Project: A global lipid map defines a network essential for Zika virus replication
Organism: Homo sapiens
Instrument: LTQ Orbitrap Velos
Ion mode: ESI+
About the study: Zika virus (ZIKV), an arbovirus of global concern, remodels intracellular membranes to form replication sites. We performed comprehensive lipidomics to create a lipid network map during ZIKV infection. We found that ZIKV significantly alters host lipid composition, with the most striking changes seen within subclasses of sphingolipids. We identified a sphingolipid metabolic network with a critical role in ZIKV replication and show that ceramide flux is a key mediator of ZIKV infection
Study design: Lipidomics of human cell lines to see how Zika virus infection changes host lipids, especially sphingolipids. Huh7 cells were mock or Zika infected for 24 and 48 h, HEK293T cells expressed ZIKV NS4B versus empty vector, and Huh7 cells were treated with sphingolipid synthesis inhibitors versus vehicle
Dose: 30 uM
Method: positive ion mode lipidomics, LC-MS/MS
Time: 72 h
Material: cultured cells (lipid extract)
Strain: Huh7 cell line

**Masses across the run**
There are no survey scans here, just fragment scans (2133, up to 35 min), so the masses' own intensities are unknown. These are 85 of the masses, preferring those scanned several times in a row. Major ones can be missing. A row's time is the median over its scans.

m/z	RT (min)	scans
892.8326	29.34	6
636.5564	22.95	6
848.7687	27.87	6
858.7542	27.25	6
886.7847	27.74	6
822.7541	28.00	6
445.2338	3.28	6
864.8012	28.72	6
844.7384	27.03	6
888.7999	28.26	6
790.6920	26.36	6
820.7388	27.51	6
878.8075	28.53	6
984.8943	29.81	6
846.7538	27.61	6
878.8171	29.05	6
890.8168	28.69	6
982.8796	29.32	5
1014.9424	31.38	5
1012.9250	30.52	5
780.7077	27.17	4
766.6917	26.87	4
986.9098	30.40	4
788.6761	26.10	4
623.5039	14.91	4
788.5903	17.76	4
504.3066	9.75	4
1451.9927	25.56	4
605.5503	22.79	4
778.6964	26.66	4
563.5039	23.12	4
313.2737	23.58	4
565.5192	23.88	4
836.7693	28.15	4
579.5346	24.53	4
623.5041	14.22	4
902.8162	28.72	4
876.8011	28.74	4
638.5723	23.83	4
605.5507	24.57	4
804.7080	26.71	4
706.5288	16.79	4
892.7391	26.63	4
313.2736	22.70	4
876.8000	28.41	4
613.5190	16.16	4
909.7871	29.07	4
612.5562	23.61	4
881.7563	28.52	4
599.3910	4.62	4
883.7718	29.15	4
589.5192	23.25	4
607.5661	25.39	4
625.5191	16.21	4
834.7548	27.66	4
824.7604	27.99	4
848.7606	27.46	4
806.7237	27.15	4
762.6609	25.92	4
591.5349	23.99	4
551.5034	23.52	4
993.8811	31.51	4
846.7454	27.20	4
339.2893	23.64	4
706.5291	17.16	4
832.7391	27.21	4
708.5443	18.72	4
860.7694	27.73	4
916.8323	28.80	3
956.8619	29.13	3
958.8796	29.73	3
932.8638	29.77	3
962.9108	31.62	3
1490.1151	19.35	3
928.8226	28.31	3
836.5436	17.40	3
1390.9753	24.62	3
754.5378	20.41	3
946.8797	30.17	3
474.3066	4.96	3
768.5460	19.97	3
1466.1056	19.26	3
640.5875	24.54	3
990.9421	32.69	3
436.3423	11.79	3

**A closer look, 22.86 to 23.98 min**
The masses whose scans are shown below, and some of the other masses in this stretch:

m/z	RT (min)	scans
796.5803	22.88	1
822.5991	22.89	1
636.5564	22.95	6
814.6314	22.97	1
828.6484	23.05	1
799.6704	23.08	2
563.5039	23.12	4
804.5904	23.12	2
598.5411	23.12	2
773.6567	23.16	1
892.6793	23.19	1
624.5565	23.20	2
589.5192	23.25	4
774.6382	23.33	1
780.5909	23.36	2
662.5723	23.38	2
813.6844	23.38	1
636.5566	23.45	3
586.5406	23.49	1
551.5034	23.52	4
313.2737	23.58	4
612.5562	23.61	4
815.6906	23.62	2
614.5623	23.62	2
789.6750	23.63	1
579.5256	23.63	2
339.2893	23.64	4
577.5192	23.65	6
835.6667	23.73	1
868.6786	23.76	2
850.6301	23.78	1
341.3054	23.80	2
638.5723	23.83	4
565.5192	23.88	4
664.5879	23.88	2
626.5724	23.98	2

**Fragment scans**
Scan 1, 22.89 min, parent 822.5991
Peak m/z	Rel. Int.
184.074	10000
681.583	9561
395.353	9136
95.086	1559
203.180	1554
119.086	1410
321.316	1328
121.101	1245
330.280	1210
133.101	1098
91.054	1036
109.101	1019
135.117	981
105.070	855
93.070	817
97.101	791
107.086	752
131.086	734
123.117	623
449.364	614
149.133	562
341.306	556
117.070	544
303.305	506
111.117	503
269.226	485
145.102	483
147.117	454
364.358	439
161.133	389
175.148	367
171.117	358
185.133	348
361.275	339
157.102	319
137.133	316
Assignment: Best ion formula, uncertain: C47H85NO8P+. Likely class: Glycerophospholipids.
Fragment ions:
  681.583 = C45H77O4+
  449.364 = C28H49O4+
  395.353 = C25H47O3+
  364.358 = C24H46NO+
  341.306 = C21H41O3+
  330.280 = C22H36NO+
  321.316 = C22H41O+
  303.305 = C22H39+
  269.226 = C20H29+
  203.180 = C15H23+
  184.074 = C5H15NO4P+
  149.133 = C11H17+
  147.117 = C11H15+
  145.102 = C11H13+
  135.117 = C10H15+
  133.101 = C10H13+
  131.086 = C10H11+
  123.117 = C9H15+
  121.101 = C9H13+
  119.086 = C9H11+
  117.070 = C9H9+
  111.117 = C8H15+
  109.101 = C8H13+
  107.086 = C8H11+
  105.070 = C8H9+
  97.101 = C7H13+
  95.086 = C7H11+
  93.070 = C7H9+
  91.054 = C7H7+

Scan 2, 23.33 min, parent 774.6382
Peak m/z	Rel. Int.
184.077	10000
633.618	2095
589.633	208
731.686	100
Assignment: Best ion formula, uncertain: C44H89NO7P+. This ion alone may not settle the call.
Fragment ions:
  633.618 = C42H81O3+
  184.077 = C12H10NO+

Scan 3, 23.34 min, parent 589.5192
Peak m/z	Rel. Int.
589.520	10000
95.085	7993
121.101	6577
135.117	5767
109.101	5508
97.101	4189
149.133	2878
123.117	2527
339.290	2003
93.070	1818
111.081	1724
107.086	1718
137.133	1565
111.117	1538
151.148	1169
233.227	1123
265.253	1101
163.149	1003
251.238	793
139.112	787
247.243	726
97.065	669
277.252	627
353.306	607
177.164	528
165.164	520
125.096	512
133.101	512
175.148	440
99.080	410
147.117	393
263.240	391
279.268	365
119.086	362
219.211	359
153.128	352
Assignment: Ion formula C38H69O4+; adduct and structure open. Likely class: Glycerolipids.
Fragment ions:
  589.520 = C38H69O4+ precursor
  353.306 = C22H41O3+
  339.290 = C21H39O3+
  279.268 = C19H35O+
  277.252 = C19H33O+
  265.253 = C18H33O+
  251.238 = C17H31O+
  247.243 = C18H31+
  233.227 = C17H29+
  219.211 = C16H27+
  177.164 = C13H21+
  175.148 = C13H19+
  165.164 = C12H21+
  163.149 = C12H19+
  153.128 = C10H17O+
  151.148 = C11H19+
  149.133 = C11H17+
  147.117 = C11H15+
  139.112 = C9H15O+
  137.133 = C10H17+
  135.117 = C10H15+
  133.101 = C10H13+
  125.096 = C8H13O+
  123.117 = C9H15+
  121.101 = C9H13+
  119.086 = C9H11+
  111.117 = C8H15+
  111.081 = C7H11O+
  109.101 = C8H13+
  107.086 = C8H11+
  99.080 = C6H11O+
  97.101 = C7H13+
  97.065 = C6H9O+
  95.085 = C7H11+
  93.070 = C7H9+

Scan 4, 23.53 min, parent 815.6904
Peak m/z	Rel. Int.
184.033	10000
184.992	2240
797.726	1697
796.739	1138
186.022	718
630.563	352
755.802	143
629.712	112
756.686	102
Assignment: Best ion formula, uncertain: C47H94N2O6P+. What was isolated is the M+2 isotope of that ion.

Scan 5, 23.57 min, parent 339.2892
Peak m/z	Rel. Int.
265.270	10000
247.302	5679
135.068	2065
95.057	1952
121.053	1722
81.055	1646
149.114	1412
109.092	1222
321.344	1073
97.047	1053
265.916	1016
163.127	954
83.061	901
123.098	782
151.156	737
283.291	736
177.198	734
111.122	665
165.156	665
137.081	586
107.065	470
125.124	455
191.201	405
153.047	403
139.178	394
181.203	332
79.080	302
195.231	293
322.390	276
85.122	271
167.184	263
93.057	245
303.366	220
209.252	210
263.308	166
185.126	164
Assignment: Ion formula C21H39O3+; adduct and structure open. This scan alone may not settle the call. Much of the strong signal is not assigned to this ion.

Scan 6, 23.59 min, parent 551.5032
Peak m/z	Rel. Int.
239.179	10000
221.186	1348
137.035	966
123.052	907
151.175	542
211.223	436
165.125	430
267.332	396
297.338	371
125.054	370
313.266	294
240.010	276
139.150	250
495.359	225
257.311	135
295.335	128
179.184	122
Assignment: Ion formula C35H67O4+; adduct and structure open. Likely class: Glycerolipids. This scan alone may not settle the call.
Fragment ions:
  239.179 = C18H23+

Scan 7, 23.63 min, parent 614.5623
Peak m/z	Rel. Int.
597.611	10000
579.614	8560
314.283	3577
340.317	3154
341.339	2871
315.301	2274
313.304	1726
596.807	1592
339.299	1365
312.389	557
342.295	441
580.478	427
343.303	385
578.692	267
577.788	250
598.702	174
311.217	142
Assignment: Best ion formula, uncertain: C37H74NO5+. What was isolated is the M+2 isotope of that ion.

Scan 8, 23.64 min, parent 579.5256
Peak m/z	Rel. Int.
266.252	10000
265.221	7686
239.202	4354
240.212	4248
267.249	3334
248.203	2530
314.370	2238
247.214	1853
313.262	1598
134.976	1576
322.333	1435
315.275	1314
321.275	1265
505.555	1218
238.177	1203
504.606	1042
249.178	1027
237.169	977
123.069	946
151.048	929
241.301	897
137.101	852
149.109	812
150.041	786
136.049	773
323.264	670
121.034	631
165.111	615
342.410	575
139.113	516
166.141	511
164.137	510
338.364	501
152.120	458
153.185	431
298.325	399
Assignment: Best ion formula, uncertain: C37H69O4+. What was isolated is the M+2 isotope of that ion.

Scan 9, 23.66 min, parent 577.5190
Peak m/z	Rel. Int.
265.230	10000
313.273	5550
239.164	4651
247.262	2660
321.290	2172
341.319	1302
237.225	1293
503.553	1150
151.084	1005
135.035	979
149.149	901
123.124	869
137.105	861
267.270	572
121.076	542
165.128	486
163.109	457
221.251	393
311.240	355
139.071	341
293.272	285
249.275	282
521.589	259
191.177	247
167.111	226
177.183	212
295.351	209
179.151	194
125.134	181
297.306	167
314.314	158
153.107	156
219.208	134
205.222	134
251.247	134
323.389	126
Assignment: Best ion formula, uncertain: C37H69O4+.

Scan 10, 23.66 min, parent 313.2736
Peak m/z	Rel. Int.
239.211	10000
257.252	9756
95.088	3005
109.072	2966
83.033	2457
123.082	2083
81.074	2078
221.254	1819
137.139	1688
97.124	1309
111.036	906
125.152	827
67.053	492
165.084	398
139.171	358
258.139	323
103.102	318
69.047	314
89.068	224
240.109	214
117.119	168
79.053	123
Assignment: Ion formula C19H37O3+; adduct and structure open. This scan alone may not settle the call. Much of the strong signal is not assigned to this ion.

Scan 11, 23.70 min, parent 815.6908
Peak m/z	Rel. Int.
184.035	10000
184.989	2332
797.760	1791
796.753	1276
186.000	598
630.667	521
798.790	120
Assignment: Best ion formula, uncertain: C47H94N2O6P+. What was isolated is the M+2 isotope of that ion.

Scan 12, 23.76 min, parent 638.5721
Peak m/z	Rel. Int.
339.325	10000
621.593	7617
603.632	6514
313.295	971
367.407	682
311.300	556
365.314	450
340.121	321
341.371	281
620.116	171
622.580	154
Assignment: Best ion formula, uncertain: C39H76NO5+. Much of the strong signal is not assigned to this ion.

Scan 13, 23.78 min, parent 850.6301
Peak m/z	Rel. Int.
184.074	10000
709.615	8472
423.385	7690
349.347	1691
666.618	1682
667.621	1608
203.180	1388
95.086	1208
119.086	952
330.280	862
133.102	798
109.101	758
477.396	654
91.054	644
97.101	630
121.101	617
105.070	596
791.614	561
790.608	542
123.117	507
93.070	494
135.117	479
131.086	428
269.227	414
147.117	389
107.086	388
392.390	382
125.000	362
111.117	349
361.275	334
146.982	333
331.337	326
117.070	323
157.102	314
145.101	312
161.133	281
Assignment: Ion formula C49H89NO8P+; adduct and structure open. Likely class: Glycerophospholipids.
Fragment ions:
  709.615 = C47H81O4+
  667.621 = C42H83O5+
  666.618 = C45H80NO2+
  477.396 = C30H53O4+
  423.385 = C27H51O3+
  349.347 = C24H45O+
  330.280 = C22H36NO+
  269.227 = C20H29+
  203.180 = C15H23+
  184.074 = C5H15NO4P+
  135.117 = C10H15+
  133.102 = C10H13+
  131.086 = C10H11+
  123.117 = C9H15+
  121.101 = C9H13+
  119.086 = C9H11+
  109.101 = C8H13+
  105.070 = C8H9+
  97.101 = C7H13+
  95.086 = C7H11+
  93.070 = C7H9+
  91.054 = C7H7+

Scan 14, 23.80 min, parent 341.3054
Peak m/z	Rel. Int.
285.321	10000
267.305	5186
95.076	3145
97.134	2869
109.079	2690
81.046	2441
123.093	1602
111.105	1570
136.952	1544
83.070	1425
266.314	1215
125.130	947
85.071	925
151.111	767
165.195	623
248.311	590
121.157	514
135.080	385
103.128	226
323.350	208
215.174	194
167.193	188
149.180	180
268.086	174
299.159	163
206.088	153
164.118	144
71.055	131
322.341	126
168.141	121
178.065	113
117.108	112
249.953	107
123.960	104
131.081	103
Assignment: Ion formula C21H41O3+; adduct and structure open. This scan alone may not settle the call. Much of the strong signal is not assigned to this ion.

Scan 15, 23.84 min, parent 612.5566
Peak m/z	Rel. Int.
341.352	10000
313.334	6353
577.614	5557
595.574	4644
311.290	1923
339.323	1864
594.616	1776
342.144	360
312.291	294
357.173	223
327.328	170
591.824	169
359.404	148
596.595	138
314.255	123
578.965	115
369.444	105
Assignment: Ion formula C37H74NO5+; adduct and structure open. This scan alone may not settle the call.

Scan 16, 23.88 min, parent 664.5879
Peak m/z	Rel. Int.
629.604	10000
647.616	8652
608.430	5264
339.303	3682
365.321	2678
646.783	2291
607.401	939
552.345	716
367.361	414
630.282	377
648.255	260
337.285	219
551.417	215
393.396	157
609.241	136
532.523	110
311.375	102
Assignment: Likely inorganic or metal-containing ion.

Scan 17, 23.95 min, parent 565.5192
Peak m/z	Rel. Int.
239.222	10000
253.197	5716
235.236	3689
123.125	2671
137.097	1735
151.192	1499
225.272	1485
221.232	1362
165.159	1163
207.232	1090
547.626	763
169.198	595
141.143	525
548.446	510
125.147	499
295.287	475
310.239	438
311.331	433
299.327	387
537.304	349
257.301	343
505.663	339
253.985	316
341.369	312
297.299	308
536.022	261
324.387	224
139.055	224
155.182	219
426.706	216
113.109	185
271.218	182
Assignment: Best ion formula, uncertain: C36H69O4+. This scan alone may not settle the call.

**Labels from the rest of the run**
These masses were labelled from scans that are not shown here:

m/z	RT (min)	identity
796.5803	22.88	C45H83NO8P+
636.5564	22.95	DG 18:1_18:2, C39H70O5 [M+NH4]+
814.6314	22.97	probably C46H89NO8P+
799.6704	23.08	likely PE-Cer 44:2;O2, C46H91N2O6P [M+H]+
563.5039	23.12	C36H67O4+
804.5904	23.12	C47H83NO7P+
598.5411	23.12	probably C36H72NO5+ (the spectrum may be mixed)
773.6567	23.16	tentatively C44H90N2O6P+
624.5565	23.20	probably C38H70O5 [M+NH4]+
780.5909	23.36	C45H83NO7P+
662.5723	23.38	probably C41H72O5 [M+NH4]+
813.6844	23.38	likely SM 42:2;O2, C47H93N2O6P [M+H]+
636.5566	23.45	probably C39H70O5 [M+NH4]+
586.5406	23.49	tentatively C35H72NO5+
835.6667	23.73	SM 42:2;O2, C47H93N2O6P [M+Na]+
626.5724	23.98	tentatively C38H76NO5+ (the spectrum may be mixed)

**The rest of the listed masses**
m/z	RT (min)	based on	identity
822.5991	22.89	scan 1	tentatively C47H85NO8P+
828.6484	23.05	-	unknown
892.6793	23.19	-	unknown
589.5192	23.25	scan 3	C38H69O4+
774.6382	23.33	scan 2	tentatively C44H89NO7P+
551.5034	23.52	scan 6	probably C35H67O4+
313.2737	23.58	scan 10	probably C19H37O3+ (the spectrum may be mixed)
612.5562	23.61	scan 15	probably C37H74NO5+
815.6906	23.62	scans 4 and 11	perhaps an isotope peak of C47H94N2O6P+
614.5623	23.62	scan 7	perhaps an isotope peak of C37H74NO5+
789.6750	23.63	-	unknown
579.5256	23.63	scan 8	perhaps an isotope peak of C37H69O4+
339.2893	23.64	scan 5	probably C21H39O3+ (the spectrum may be mixed)
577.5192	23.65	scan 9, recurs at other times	tentatively C37H69O4+ (perhaps background, or a peak's tail)
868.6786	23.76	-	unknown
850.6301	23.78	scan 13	C49H89NO8P+
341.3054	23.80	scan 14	probably C21H41O3+ (the spectrum may be mixed)
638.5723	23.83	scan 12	tentatively C39H76NO5+ (the spectrum may be mixed)
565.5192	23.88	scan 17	tentatively C36H69O4+
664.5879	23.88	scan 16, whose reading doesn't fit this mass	unknown